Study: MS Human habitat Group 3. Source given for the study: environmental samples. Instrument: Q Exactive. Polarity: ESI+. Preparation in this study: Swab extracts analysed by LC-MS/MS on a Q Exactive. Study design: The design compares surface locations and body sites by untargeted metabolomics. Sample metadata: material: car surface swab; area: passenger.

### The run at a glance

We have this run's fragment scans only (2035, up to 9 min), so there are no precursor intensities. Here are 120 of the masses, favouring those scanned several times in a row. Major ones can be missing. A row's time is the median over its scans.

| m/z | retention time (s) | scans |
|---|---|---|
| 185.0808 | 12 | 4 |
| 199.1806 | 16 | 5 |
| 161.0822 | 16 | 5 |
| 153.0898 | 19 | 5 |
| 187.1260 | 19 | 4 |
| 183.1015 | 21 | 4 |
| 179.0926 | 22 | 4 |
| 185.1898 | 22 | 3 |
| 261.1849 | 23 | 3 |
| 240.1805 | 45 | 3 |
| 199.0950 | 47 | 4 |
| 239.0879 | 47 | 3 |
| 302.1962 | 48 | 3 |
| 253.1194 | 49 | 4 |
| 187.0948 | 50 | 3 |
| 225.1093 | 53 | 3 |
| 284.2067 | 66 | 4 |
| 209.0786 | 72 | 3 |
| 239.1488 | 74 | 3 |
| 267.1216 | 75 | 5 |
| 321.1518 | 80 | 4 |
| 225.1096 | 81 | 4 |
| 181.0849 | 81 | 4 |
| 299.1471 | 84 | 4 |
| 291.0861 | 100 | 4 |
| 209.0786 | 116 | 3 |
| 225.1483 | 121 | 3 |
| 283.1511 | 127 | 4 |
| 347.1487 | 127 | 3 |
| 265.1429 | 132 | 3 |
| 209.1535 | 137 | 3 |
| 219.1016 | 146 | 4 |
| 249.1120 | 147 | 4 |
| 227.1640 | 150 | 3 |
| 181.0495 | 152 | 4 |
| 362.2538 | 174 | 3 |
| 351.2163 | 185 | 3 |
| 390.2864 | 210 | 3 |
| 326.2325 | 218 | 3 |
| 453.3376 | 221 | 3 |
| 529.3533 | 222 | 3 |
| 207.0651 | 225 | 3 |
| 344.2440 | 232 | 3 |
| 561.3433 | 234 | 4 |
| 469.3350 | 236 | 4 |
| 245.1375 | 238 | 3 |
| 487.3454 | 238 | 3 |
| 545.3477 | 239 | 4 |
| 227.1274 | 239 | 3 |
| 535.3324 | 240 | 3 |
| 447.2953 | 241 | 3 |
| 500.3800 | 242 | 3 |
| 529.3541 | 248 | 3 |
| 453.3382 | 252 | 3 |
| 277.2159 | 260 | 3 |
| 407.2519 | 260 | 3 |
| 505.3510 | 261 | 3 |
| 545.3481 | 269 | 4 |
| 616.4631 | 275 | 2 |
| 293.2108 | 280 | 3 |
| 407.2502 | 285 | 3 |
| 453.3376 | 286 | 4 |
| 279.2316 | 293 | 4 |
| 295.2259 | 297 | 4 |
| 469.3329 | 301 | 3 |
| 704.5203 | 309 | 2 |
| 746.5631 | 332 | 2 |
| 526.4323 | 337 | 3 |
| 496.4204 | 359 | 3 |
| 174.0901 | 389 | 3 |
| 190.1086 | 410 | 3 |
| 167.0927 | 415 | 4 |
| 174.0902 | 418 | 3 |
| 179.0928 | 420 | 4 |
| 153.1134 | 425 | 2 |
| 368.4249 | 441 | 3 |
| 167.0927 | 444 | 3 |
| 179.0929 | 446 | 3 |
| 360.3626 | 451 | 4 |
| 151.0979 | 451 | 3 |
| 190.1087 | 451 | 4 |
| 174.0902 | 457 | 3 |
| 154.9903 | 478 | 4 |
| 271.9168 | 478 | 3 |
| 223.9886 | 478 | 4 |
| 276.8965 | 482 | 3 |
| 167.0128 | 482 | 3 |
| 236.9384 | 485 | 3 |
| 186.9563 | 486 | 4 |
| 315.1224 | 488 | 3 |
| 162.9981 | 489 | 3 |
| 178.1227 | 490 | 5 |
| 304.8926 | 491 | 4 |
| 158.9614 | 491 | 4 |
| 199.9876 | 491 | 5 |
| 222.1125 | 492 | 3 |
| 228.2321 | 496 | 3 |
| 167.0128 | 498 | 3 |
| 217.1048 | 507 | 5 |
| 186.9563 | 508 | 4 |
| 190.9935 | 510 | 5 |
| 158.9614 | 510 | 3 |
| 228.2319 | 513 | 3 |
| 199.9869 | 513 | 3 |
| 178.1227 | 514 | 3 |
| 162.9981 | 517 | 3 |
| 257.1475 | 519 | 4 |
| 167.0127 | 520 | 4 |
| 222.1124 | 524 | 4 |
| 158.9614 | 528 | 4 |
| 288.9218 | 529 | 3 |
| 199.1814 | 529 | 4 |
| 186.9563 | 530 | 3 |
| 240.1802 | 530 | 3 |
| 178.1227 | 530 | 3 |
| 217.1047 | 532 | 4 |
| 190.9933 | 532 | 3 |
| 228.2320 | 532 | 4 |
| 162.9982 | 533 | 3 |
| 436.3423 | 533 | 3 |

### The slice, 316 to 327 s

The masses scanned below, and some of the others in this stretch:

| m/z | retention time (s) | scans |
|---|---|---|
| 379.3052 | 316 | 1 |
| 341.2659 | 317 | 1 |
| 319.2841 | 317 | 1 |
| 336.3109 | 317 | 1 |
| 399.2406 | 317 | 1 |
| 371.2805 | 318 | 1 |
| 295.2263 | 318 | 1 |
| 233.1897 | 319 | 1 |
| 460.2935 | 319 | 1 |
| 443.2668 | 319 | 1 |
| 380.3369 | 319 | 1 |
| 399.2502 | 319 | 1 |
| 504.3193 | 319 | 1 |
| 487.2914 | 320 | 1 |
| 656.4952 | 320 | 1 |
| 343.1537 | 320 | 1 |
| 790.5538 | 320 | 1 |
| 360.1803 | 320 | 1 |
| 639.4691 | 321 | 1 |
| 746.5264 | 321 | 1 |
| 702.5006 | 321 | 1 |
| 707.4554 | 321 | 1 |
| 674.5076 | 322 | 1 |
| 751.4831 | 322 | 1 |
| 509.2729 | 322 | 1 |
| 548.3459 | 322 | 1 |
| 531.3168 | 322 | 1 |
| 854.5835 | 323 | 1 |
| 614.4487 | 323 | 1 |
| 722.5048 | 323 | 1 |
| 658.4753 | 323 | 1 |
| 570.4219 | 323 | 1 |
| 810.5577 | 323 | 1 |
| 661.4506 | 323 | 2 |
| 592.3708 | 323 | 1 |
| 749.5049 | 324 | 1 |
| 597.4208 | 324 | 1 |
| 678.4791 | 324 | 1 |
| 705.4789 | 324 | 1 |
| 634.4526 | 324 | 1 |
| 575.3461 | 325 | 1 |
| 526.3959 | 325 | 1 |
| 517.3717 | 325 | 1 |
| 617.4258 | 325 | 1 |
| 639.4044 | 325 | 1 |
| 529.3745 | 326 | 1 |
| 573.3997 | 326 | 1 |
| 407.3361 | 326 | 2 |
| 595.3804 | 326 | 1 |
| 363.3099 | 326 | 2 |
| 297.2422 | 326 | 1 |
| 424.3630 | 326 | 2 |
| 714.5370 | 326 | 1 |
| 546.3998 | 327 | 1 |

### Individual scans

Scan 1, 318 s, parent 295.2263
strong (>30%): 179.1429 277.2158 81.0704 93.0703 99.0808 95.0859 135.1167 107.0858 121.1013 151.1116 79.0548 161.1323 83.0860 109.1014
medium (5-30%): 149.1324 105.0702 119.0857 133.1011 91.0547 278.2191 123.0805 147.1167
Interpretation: Ion C18H31O3+, likely [M+H]+ of C18H30O3; structure open.
Annotated peaks:
  277.2158 C18H29O2+ loss of H2O
  179.1429 C12H19O+
  161.1323 C12H17+
  151.1116 C10H15O+
  149.1324 C11H17+
  147.1167 C11H15+
  135.1167 C10H15+
  123.0805 C8H11O+
  121.1013 C9H13+
  119.0857 C9H11+
  109.1014 C8H13+
  107.0858 C8H11+
  105.0702 C8H9+
  99.0808 C6H11O+
  95.0859 C7H11+
  93.0703 C7H9+
  91.0547 C7H7+
  83.0860 C6H11+
  81.0704 C6H9+
  79.0548 C6H7+

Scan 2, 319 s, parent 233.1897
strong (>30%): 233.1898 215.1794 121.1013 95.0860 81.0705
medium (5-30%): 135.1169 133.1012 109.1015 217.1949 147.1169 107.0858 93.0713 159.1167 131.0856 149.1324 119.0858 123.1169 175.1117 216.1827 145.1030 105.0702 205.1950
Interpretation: Composition C16H25O+; not identified further.
Annotated peaks:
  233.1898 C16H25O+ precursor
  215.1794 C16H23+ loss of H2O
  205.1950 C15H25+ loss of CO
  175.1117 C12H15O+ loss of C4H10
  159.1167 C12H15+ loss of C4H10O
  149.1324 C11H17+ loss of C5H8O
  147.1169 C11H15+ loss of C5H10O
  135.1169 C10H15+ loss of C6H10O
  131.0856 C10H11+
  123.1169 C9H15+
  121.1013 C9H13+
  119.0858 C9H11+
  109.1015 C8H13+
  107.0858 C8H11+
  105.0702 C8H9+
  95.0860 C7H11+
  81.0705 C6H9+

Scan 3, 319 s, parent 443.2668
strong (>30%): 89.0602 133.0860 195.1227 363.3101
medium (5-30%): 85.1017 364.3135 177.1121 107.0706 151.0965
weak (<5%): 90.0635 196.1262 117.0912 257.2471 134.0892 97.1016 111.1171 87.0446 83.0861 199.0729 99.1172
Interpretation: Likely CCCCCCCCCCCCOCCOCCOCCOCCOS(=O)(=O)O or a close isomer (C20H42O8S, [M+H]+). Class: Organic sulfuric acids and derivatives.
Annotated peaks:
  363.3101 C20H43O5+ loss of SO3
  195.1227 C8H19O5+
  177.1121 C8H17O4+
  151.0965 C6H15O4+
  107.0706 C4H11O3+
  89.0602 C4H9O2+
  85.1017 C6H13+

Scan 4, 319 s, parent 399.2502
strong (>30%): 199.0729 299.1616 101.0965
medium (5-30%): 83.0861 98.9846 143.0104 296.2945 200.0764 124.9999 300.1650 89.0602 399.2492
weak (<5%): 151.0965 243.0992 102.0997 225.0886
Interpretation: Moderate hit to Tri(butoxyethyl)phosphate, CCCCOCCOP(=O)(OCCOCCCC)OCCOCCCC; C18H39O7P as [M+H]+. The formula is firmer than the structure. Compound class: Organic acids and derivatives / Organic phosphoric acids and derivatives.
Annotated peaks:
  399.2492 C18H40O7P+ precursor
  299.1616 C12H28O6P+
  243.0992 C8H20O6P+
  225.0886 C8H18O5P+
  199.0729 C6H16O5P+
  143.0104 C2H8O5P+
  124.9999 C2H6O4P+
  101.0965 C6H13O+
  98.9846 H4O4P+
  83.0861 C6H11+

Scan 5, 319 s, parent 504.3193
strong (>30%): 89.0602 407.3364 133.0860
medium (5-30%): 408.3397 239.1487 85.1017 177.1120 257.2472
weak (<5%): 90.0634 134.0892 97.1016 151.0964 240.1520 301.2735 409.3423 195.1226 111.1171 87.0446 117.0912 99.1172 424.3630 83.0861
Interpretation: Likely C12-alkyl-5-ethoxy-sulfate, CCCCCCCCCCCCOCCOCCOCCOCCOCCOS(=O)(=O)O or a close isomer (C22H46O9S, [M+NH4]+). Class: Organic sulfuric acids and derivatives.
Annotated peaks:
  407.3364 C22H47O6+ loss of H3NO3S
  257.2472 C16H33O2+
  239.1487 C10H23O6+
  177.1120 C8H17O4+
  151.0964 C6H15O4+
  97.1016 C7H13+
  89.0602 C4H9O2+
  85.1017 C6H13+

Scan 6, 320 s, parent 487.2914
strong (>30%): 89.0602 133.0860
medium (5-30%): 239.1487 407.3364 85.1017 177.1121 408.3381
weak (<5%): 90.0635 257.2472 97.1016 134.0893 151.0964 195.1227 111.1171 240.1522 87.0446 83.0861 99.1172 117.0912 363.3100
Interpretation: Elutes with scan 5, and the two masses fit one molecule, C22H46O9S, as [M+NH4]+ there and [M+H]+ here. Tentatively C12-alkyl-5-ethoxy-sulfate, CCCCCCCCCCCCOCCOCCOCCOCCOCCOS(=O)(=O)O or a related isomer (C22H46O9S, [M+H]+). Class: Organic sulfuric acids and derivatives.
Annotated peaks:
  407.3364 C22H47O6+ loss of SO3
  257.2472 C16H33O2+
  239.1487 C10H23O6+
  177.1121 C8H17O4+
  151.0964 C6H15O4+
  97.1016 C7H13+
  89.0602 C4H9O2+
  85.1017 C6H13+

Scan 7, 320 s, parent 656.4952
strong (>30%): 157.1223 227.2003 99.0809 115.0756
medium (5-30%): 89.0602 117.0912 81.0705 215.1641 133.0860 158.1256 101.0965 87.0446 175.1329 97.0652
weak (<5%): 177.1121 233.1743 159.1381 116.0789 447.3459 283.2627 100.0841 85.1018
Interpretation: Ion C33H70NO11+, likely [M+NH4]+ of C33H66O11; structure open. Class: Organooxygen compounds.
Annotated peaks:
  227.2003 C14H27O2+
  215.1641 C12H23O3+
  175.1329 C9H19O3+
  157.1223 C9H17O2+
  117.0912 C6H13O2+
  115.0756 C6H11O2+
  101.0965 C6H13O+
  99.0809 C6H11O+
  97.0652 C6H9O+
  89.0602 C4H9O2+
  87.0446 C4H7O2+
  81.0705 C6H9+
Structure candidates for C33H66O11 [M+NH4]+, most likely first:
  C=CCOCC(C)OCC(C)OCC(C)OCC(C)OCC(C)OCC(C)OCC(C)OCC(C)OCC(C)OCC(C)O (in silico) (15%)
  C=CCOC(C)COC(C)COC(C)COC(C)COC(C)COC(C)COC(C)COC(C)COC(C)COC(C)CO (in silico) (5%)
  other (80%)

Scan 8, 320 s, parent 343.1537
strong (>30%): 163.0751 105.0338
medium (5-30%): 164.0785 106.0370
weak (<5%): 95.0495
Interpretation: Tentatively Di(propylene glycol) dibenzoate, CC(COCC(C)OC(=O)c1ccccc1)OC(=O)c1ccccc1 (C20H22O5, [M+H]+). Class: Benzene and substituted derivatives.
Annotated peaks:
  163.0751 C10H11O2+
  105.0338 C7H5O+
Structure candidates for C20H22O5 [M+H]+, most likely first:
  Di(propylene glycol) dibenzoate, CC(COCC(C)OC(=O)c1ccccc1)OC(=O)c1ccccc1 (61%)
  2-(2-benzoyloxypropoxy)propyl benzoate, CC(COC(=O)c1ccccc1)OCC(C)OC(=O)c1ccccc1 (11%)
  3-(3-benzoyloxypropoxy)propyl benzoate, O=C(OCCCOCCCOC(=O)c1ccccc1)c1ccccc1 (10%)
  2-(1-benzoyloxypropan-2-yloxy)propyl benzoate, CC(COC(=O)c1ccccc1)OC(C)COC(=O)c1ccccc1 (9%)
  other (9%)

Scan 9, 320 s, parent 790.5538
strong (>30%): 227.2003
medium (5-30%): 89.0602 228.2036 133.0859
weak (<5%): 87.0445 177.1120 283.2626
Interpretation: Likely CCCCCCCCCCCC(=O)OCCOCCOCCOCCOCCOCCOCCOCCOCCOCCOCCOCCOCCO or a close isomer (C38H76O15, [M+NH4]+). Class: Fatty Acyls.
Annotated peaks:
  227.2003 C14H27O2+
  177.1120 C8H17O4+
  89.0602 C4H9O2+
  87.0445 C4H7O2+

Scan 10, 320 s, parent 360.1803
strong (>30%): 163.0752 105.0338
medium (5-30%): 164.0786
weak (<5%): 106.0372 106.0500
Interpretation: Comes out with scan 8, and the two masses fit one molecule, C20H22O5, as [M+H]+ there and [M+NH4]+ here. Tentatively Di(propylene glycol) dibenzoate, CC(COCC(C)OC(=O)c1ccccc1)OC(=O)c1ccccc1 (C20H22O5, [M+NH4]+). Class: Benzene and substituted derivatives.
Annotated peaks:
  163.0752 C10H11O2+
  105.0338 C7H5O+
Structure candidates for C20H22O5 [M+NH4]+, most likely first:
  Di(propylene glycol) dibenzoate, CC(COCC(C)OC(=O)c1ccccc1)OC(=O)c1ccccc1 (63%)
  2-(2-benzoyloxypropoxy)propyl benzoate, CC(COC(=O)c1ccccc1)OCC(C)OC(=O)c1ccccc1 (14%)
  2-(1-benzoyloxypropan-2-yloxy)propyl benzoate, CC(COC(=O)c1ccccc1)OC(C)COC(=O)c1ccccc1 (6%)
  3-(3-benzoyloxypropoxy)propyl benzoate, O=C(OCCCOCCCOC(=O)c1ccccc1)c1ccccc1 (4%)
  other (13%)

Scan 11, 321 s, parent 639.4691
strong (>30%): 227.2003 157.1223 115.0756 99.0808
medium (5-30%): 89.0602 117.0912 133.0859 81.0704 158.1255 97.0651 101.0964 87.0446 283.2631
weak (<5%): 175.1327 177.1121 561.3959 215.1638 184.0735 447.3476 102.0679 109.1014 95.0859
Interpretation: Comes out with scan 7, and the two masses fit one molecule, C33H66O11, as [M+NH4]+ there and [M+H]+ here. From this scan alone: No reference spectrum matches. Candidate ion formulas, none certain: C33H67O11+ 0.42. Small ions: 117.0912 C6H13O2+, 115.0756 C6H11O2+, 101.0964 C6H13O+, 99.0808 C6H11O+, 97.0651 C6H9O+, 89.0602 C4H9O2+, 87.0446 C4H7O2+, 81.0704 C6H9+. Often a marker: 89.0602 (polyethylene glycol unit); isomers are possible.

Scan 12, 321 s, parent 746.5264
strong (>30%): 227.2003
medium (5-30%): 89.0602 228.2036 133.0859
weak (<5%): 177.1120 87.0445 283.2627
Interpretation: Likely CCCCCCCCCCCC(=O)OCCOCCOCCOCCOCCOCCOCCOCCOCCOCCOCCOCCO or a close isomer (C36H72O14, [M+NH4]+). Class: Fatty Acyls.
Annotated peaks:
  227.2003 C14H27O2+
  177.1120 C8H17O4+
  89.0602 C4H9O2+
  87.0445 C4H7O2+

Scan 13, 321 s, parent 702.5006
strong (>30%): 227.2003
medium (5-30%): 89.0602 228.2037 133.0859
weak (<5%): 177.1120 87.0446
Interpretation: Likely CCCCCCCCCCCC(=O)OCCOCCOCCOCCOCCOCCOCCOCCOCCOCCOCCO or a close isomer (C34H68O13, [M+NH4]+).
Annotated peaks:
  227.2003 C14H27O2+
  89.0602 C4H9O2+

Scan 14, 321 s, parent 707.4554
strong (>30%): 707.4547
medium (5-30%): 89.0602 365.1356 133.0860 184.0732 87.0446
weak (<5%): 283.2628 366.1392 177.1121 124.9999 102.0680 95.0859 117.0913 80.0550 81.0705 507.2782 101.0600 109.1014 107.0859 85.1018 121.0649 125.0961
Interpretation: Appears at about the same time as scan 13, and together they fit one molecule, C34H68O13, as [M+NH4]+ there and [M+Na]+ here. Likely CCCCCCCCCCCC(=O)OCCOCCOCCOCCOCCOCCOCCOCCOCCOCCOCCO or a close isomer (C34H68O13, [M+Na]+). Another ion of the same compound would help confirm this.
Annotated peaks:
  707.4547 C34H68NaO13+ precursor
  507.2782 C22H44NaO11+
  283.2628 C18H35O2+
  177.1121 C8H17O4+
  125.0961 C8H13O+
  121.0649 C8H9O+
  117.0913 C6H13O2+
  109.1014 C8H13+
  107.0859 C8H11+
  101.0600 C5H9O2+
  95.0859 C7H11+
  89.0602 C4H9O2+
  87.0446 C4H7O2+
  85.1018 C6H13+
  81.0705 C6H9+

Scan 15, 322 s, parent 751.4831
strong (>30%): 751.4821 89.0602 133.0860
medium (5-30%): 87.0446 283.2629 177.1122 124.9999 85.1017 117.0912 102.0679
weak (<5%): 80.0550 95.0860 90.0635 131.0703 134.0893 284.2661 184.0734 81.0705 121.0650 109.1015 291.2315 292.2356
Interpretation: Comes out with scan 12, and the two masses fit one molecule, C36H72O14, as [M+NH4]+ there and [M+Na]+ here. Tentatively CCCCCCCCCCCC(=O)OCCOCCOCCOCCOCCOCCOCCOCCOCCOCCOCCOCCO or a related isomer (C36H72O14, [M+Na]+). Another ion of the same compound would help confirm this.
Annotated peaks:
  751.4821 C36H72NaO14+ precursor
  291.2315 C19H31O2+
  283.2629 C18H35O2+
  177.1122 C8H17O4+
  131.0703 C6H11O3+
  121.0650 C8H9O+
  117.0912 C6H13O2+
  109.1015 C8H13+
  95.0860 C7H11+
  89.0602 C4H9O2+
  87.0446 C4H7O2+
  85.1017 C6H13+
  81.0705 C6H9+

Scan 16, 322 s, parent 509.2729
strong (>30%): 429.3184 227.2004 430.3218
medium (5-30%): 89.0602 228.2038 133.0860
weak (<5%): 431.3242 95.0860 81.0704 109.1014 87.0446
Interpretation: Appears at about the same time as scan 5, and together they fit one molecule, C22H46O9S, as [M+NH4]+ there and [M+Na]+ here. Tentatively C12-alkyl-5-ethoxy-sulfate, CCCCCCCCCCCCOCCOCCOCCOCCOCCOS(=O)(=O)O or a related isomer (C22H46O9S, [M+Na]+). Class: Organic sulfuric acids and derivatives.
Annotated peaks:
  429.3184 C22H46NaO6+ loss of SO3
  227.2004 C14H27O2+
  89.0602 C4H9O2+

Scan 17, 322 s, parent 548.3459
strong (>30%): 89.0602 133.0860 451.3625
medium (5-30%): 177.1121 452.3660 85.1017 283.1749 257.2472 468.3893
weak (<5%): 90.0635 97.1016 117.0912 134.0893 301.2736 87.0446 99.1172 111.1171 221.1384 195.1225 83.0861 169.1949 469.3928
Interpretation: Tentatively CCCCCCCCCCCCOCCOCCOCCOCCOCCOCCOS(=O)(=O)O or a related isomer (C24H50O10S, [M+NH4]+). Class: Organic sulfuric acids and derivatives.
Annotated peaks:
  451.3625 C24H51O7+ loss of H3NO3S
  283.1749 C12H27O7+
  257.2472 C16H33O2+
  177.1121 C8H17O4+
  97.1016 C7H13+
  89.0602 C4H9O2+
  85.1017 C6H13+

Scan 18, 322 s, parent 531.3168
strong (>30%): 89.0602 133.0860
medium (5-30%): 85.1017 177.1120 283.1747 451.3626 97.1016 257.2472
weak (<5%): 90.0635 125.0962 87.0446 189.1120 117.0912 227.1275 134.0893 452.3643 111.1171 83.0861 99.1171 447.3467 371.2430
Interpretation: Tentatively CCCCCCCCCCCCOCCOCCOCCOCCOCCOCCOS(=O)(=O)O or a related isomer (C24H50O10S, [M+H]+).
Annotated peaks:
  451.3626 C24H51O7+ loss of SO3
  283.1747 C12H27O7+
  257.2472 C16H33O2+
  189.1120 C9H17O4+
  177.1120 C8H17O4+
  125.0962 C8H13O+
  97.1016 C7H13+
  89.0602 C4H9O2+
  87.0446 C4H7O2+
  85.1017 C6H13+

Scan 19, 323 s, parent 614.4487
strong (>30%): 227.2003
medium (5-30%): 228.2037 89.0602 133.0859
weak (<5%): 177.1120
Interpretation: Tentatively CCCCCCCCCCCC(=O)OCCOCCOCCOCCOCCOCCOCCOCCOCCO or a related isomer (C30H60O11, [M+NH4]+). Class: Fatty Acyls.
Annotated peaks:
  227.2003 C14H27O2+
  89.0602 C4H9O2+

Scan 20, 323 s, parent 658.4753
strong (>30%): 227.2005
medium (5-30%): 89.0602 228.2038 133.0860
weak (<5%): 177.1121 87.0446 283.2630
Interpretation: Tentatively CCCCCCCCCCCC(=O)OCCOCCOCCOCCOCCOCCOCCOCCOCCOCCO or a related isomer (C32H64O12, [M+NH4]+). Class: Fatty Acyls.
Annotated peaks:
  227.2005 C14H27O2+
  89.0602 C4H9O2+

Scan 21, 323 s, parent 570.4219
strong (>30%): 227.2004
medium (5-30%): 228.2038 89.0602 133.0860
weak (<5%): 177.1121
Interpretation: Likely CCCCCCCCCCCC(=O)OCCOCCOCCOCCOCCOCCOCCOCCO or a close isomer (C28H56O10, [M+NH4]+). Class: Fatty Acyls.
Annotated peaks:
  227.2004 C14H27O2+
  89.0602 C4H9O2+

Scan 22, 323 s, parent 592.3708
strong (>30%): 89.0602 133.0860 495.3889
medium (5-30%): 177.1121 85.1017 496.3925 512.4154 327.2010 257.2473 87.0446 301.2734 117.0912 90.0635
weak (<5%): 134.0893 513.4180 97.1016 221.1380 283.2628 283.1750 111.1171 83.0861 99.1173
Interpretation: Tentatively CCCCCCCCCCCCOCCOCCOCCOCCOCCOCCOCCOS(=O)(=O)O or a related isomer (C26H54O11S, [M+NH4]+). Class: Organic sulfuric acids and derivatives.
Annotated peaks:
  495.3889 C26H55O8+ loss of H3NO3S
  327.2010 C14H31O8+
  301.2734 C18H37O3+
  257.2473 C16H33O2+
  221.1380 C10H21O5+
  177.1121 C8H17O4+
  117.0912 C6H13O2+
  97.1016 C7H13+
  89.0602 C4H9O2+
  87.0446 C4H7O2+
  85.1017 C6H13+

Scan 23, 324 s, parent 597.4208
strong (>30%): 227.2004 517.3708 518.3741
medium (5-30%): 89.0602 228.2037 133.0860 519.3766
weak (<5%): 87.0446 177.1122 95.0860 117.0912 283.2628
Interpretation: Comes out with scan 19, and together they fit one molecule, C30H60O11, as [M+NH4]+ there and [M+H]+ here. Tentatively CCCCCCCCCCCC(=O)OCCOCCOCCOCCOCCOCCOCCOCCOCCO or a related isomer (C30H60O11, [M+H]+).

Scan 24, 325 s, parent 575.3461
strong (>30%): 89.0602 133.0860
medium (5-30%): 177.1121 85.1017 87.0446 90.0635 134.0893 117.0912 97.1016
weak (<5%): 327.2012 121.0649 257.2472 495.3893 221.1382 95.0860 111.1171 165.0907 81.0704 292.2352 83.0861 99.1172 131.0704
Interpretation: Elutes with scan 22, and the two masses fit one molecule, C26H54O11S, as [M+NH4]+ there and [M+H]+ here. Tentatively CCCCCCCCCCCCOCCOCCOCCOCCOCCOCCOCCOS(=O)(=O)O or a related isomer (C26H54O11S, [M+H]+). Class: Organic sulfuric acids and derivatives.
Annotated peaks:
  327.2012 C14H31O8+
  257.2472 C16H33O2+
  177.1121 C8H17O4+
  121.0649 C8H9O+
  117.0912 C6H13O2+
  97.1016 C7H13+
  89.0602 C4H9O2+
  87.0446 C4H7O2+
  85.1017 C6H13+

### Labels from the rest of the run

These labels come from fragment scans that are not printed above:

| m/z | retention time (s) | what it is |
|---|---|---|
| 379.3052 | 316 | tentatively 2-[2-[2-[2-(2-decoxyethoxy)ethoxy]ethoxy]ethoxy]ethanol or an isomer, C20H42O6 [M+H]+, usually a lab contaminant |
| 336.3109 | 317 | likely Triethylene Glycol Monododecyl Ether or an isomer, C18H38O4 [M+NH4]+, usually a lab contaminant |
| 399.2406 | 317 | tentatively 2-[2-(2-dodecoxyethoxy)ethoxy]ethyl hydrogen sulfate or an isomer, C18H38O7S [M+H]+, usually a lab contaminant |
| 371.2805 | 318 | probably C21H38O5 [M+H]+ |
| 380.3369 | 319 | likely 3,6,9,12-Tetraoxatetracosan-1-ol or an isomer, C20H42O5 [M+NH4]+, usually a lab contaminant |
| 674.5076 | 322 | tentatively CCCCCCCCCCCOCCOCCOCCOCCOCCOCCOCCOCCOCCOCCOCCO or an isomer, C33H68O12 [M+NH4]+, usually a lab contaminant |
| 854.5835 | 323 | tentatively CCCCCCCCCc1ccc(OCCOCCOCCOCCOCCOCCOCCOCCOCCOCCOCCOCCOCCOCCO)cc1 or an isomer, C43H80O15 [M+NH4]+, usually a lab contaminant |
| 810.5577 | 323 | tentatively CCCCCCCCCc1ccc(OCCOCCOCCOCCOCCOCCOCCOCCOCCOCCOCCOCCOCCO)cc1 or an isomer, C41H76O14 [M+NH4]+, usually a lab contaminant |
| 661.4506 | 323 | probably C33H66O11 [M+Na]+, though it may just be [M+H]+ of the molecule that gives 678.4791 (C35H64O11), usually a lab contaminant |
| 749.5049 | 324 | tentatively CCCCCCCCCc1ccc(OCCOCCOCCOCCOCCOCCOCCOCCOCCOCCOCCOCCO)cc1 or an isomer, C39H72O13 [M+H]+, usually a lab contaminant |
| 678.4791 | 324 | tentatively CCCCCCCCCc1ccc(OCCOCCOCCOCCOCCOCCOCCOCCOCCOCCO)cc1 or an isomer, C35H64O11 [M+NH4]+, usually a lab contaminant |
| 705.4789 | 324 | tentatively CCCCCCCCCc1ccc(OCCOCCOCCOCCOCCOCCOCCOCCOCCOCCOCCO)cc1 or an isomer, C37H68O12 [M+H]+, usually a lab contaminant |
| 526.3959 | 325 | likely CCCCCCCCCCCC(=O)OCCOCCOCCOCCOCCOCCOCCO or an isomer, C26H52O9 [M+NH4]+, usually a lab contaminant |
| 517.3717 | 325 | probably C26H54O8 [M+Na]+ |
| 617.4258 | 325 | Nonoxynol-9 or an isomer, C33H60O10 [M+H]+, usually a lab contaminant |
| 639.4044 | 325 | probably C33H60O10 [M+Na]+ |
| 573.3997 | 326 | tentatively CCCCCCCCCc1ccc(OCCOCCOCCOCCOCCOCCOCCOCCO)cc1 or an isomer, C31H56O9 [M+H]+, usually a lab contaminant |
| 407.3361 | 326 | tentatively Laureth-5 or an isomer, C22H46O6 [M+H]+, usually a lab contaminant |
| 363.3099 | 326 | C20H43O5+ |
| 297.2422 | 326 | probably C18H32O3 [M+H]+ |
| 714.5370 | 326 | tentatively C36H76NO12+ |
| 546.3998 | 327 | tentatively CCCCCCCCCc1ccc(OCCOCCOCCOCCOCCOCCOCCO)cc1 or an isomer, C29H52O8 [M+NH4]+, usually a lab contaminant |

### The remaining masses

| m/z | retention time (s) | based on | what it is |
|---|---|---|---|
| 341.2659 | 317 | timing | probably [M+Na]+ of the molecule that gives 336.3109 (likely Triethylene Glycol Monododecyl Ether or an isomer), usually a lab contaminant |
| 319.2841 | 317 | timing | probably [M+H]+ of the molecule that gives 336.3109 (likely Triethylene Glycol Monododecyl Ether or an isomer), usually a lab contaminant |
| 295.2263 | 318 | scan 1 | probably C18H30O3 [M+H]+ |
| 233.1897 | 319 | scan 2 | C16H25O+ |
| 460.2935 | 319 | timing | probably [M+NH4]+ of the molecule that gives 443.2668 (likely CCCCCCCCCCCCOCCOCCOCCOCCOS(=O)(=O)O or an isomer), usually a lab contaminant |
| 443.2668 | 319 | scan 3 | likely CCCCCCCCCCCCOCCOCCOCCOCCOS(=O)(=O)O or an isomer, C20H42O8S [M+H]+, usually a lab contaminant |
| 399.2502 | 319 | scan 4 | tentatively Tri(butoxyethyl)phosphate or an isomer, C18H39O7P [M+H]+, usually a lab contaminant |
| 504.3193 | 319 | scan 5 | likely C12-alkyl-5-ethoxy-sulfate or an isomer, C22H46O9S [M+NH4]+, usually a lab contaminant |
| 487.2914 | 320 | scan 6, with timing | probably [M+H]+ of the molecule that gives 504.3193 (likely C12-alkyl-5-ethoxy-sulfate or an isomer), usually a lab contaminant |
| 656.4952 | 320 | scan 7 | probably C33H66O11 [M+NH4]+ |
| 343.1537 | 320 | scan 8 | tentatively Di(propylene glycol) dibenzoate, C20H22O5 [M+H]+, usually a lab contaminant |
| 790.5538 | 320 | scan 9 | likely CCCCCCCCCCCC(=O)OCCOCCOCCOCCOCCOCCOCCOCCOCCOCCOCCOCCOCCO or an isomer, C38H76O15 [M+NH4]+, usually a lab contaminant |
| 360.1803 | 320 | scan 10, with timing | probably [M+NH4]+ of the molecule that gives 343.1537 (tentatively Di(propylene glycol) dibenzoate), usually a lab contaminant |
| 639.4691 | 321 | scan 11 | unlabelled |
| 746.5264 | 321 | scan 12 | likely CCCCCCCCCCCC(=O)OCCOCCOCCOCCOCCOCCOCCOCCOCCOCCOCCOCCO or an isomer, C36H72O14 [M+NH4]+, usually a lab contaminant |
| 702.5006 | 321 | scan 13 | likely CCCCCCCCCCCC(=O)OCCOCCOCCOCCOCCOCCOCCOCCOCCOCCOCCO or an isomer, C34H68O13 [M+NH4]+, usually a lab contaminant |
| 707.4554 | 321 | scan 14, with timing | probably [M+Na]+ of the molecule that gives 702.5006 (C34H68O13), usually a lab contaminant |
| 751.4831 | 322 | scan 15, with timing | probably [M+Na]+ of the molecule that gives 746.5264 (C36H72O14), usually a lab contaminant |
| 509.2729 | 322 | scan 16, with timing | probably [M+Na]+ of the molecule that gives 504.3193 (likely C12-alkyl-5-ethoxy-sulfate or an isomer), usually a lab contaminant |
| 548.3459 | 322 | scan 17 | tentatively CCCCCCCCCCCCOCCOCCOCCOCCOCCOCCOS(=O)(=O)O or an isomer, C24H50O10S [M+NH4]+, usually a lab contaminant |
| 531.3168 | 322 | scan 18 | tentatively CCCCCCCCCCCCOCCOCCOCCOCCOCCOCCOS(=O)(=O)O or an isomer, C24H50O10S [M+H]+, usually a lab contaminant |
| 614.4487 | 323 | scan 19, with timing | probably [M+NH4]+ of the molecule that gives 597.4208 (tentatively CCCCCCCCCCCC(=O)OCCOCCOCCOCCOCCOCCOCCOCCOCCO or an isomer), usually a lab contaminant |
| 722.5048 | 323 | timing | probably [M+NH4]+ of the molecule that gives 705.4789 (C37H68O12), usually a lab contaminant |
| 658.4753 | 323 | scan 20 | tentatively CCCCCCCCCCCC(=O)OCCOCCOCCOCCOCCOCCOCCOCCOCCOCCO or an isomer, C32H64O12 [M+NH4]+, usually a lab contaminant |
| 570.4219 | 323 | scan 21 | likely CCCCCCCCCCCC(=O)OCCOCCOCCOCCOCCOCCOCCOCCO or an isomer, C28H56O10 [M+NH4]+, usually a lab contaminant |
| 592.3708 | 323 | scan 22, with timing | probably [M+NH4]+ of the molecule that gives 575.3461 (tentatively CCCCCCCCCCCCOCCOCCOCCOCCOCCOCCOCCOS(=O)(=O)O or an isomer), usually a lab contaminant |
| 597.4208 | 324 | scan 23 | tentatively CCCCCCCCCCCC(=O)OCCOCCOCCOCCOCCOCCOCCOCCOCCO or an isomer, C30H60O11 [M+H]+, usually a lab contaminant |
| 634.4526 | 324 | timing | probably [M+NH4]+ of the molecule that gives 617.4258 (Nonoxynol-9 or an isomer), usually a lab contaminant |
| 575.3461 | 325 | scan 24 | tentatively CCCCCCCCCCCCOCCOCCOCCOCCOCCOCCOCCOS(=O)(=O)O or an isomer, C26H54O11S [M+H]+, usually a lab contaminant |
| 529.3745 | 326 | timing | probably [M+H]+ of the molecule that gives 546.3998 (tentatively CCCCCCCCCc1ccc(OCCOCCOCCOCCOCCOCCOCCO)cc1 or an isomer), usually a lab contaminant |
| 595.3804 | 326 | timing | probably [M+Na]+ of the molecule that gives 573.3997 (tentatively CCCCCCCCCc1ccc(OCCOCCOCCOCCOCCOCCOCCOCCO)cc1 or an isomer), usually a lab contaminant |
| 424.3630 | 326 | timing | probably [M+NH4]+ of the molecule that gives 407.3361 (tentatively Laureth-5 or an isomer), usually a lab contaminant |

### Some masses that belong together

- At 317 s, 3 masses probably come from one molecule, likely Triethylene Glycol Monododecyl Ether or an isomer (C18H38O4), usually a lab contaminant: 336.3109 [M+NH4]+, 319.2841 [M+H]+ and 341.2659 [M+Na]+.
- At 319 s, 2 masses probably come from one molecule, likely CCCCCCCCCCCCOCCOCCOCCOCCOS(=O)(=O)O or an isomer (C20H42O8S), usually a lab contaminant: 443.2668 [M+H]+ and 460.2935 [M+NH4]+.
- At 319 s, 3 masses probably come from one molecule, likely C12-alkyl-5-ethoxy-sulfate or an isomer (C22H46O9S), usually a lab contaminant: 504.3193 [M+NH4]+, 487.2914 [M+H]+ and 509.2729 [M+Na]+.
- At 320 s, 2 masses probably come from one molecule, tentatively Di(propylene glycol) dibenzoate (C20H22O5), usually a lab contaminant: 343.1537 [M+H]+ and 360.1803 [M+NH4]+.
- At 321 s, 2 masses probably come from one molecule, likely CCCCCCCCCCCC(=O)OCCOCCOCCOCCOCCOCCOCCOCCOCCOCCOCCOCCO or an isomer (C36H72O14), usually a lab contaminant: 746.5264 [M+NH4]+ and 751.4831 [M+Na]+.
- At 321 s, 2 masses probably come from one molecule, likely CCCCCCCCCCCC(=O)OCCOCCOCCOCCOCCOCCOCCOCCOCCOCCOCCO or an isomer (C34H68O13), usually a lab contaminant: 702.5006 [M+NH4]+ and 707.4554 [M+Na]+.
- At 324 s, 2 masses probably come from one molecule, tentatively CCCCCCCCCCCC(=O)OCCOCCOCCOCCOCCOCCOCCOCCOCCO or an isomer (C30H60O11), usually a lab contaminant: 597.4208 [M+H]+ and 614.4487 [M+NH4]+.
- At 324 s, 2 masses probably come from one molecule, tentatively CCCCCCCCCc1ccc(OCCOCCOCCOCCOCCOCCOCCOCCOCCOCCOCCO)cc1 or an isomer (C37H68O12), usually a lab contaminant: 705.4789 [M+H]+ and 722.5048 [M+NH4]+.
- At 325 s, 2 masses probably come from one molecule, tentatively CCCCCCCCCCCCOCCOCCOCCOCCOCCOCCOCCOS(=O)(=O)O or an isomer (C26H54O11S), usually a lab contaminant: 575.3461 [M+H]+ and 592.3708 [M+NH4]+.
- At 325 s, 2 masses probably come from one molecule, Nonoxynol-9 or an isomer (C33H60O10), usually a lab contaminant: 617.4258 [M+H]+ and 634.4526 [M+NH4]+.
- At 326 s, 2 masses probably come from one molecule, tentatively CCCCCCCCCc1ccc(OCCOCCOCCOCCOCCOCCOCCOCCO)cc1 or an isomer (C31H56O9), usually a lab contaminant: 573.3997 [M+H]+ and 595.3804 [M+Na]+.
- At 326 s, 2 masses probably come from one molecule, tentatively Laureth-5 or an isomer (C22H46O6), usually a lab contaminant: 407.3361 [M+H]+ and 424.3630 [M+NH4]+.
- At 327 s, 2 masses probably come from one molecule, tentatively CCCCCCCCCc1ccc(OCCOCCOCCOCCOCCOCCOCCO)cc1 or an isomer (C29H52O8), usually a lab contaminant: 546.3998 [M+NH4]+ and 529.3745 [M+H]+.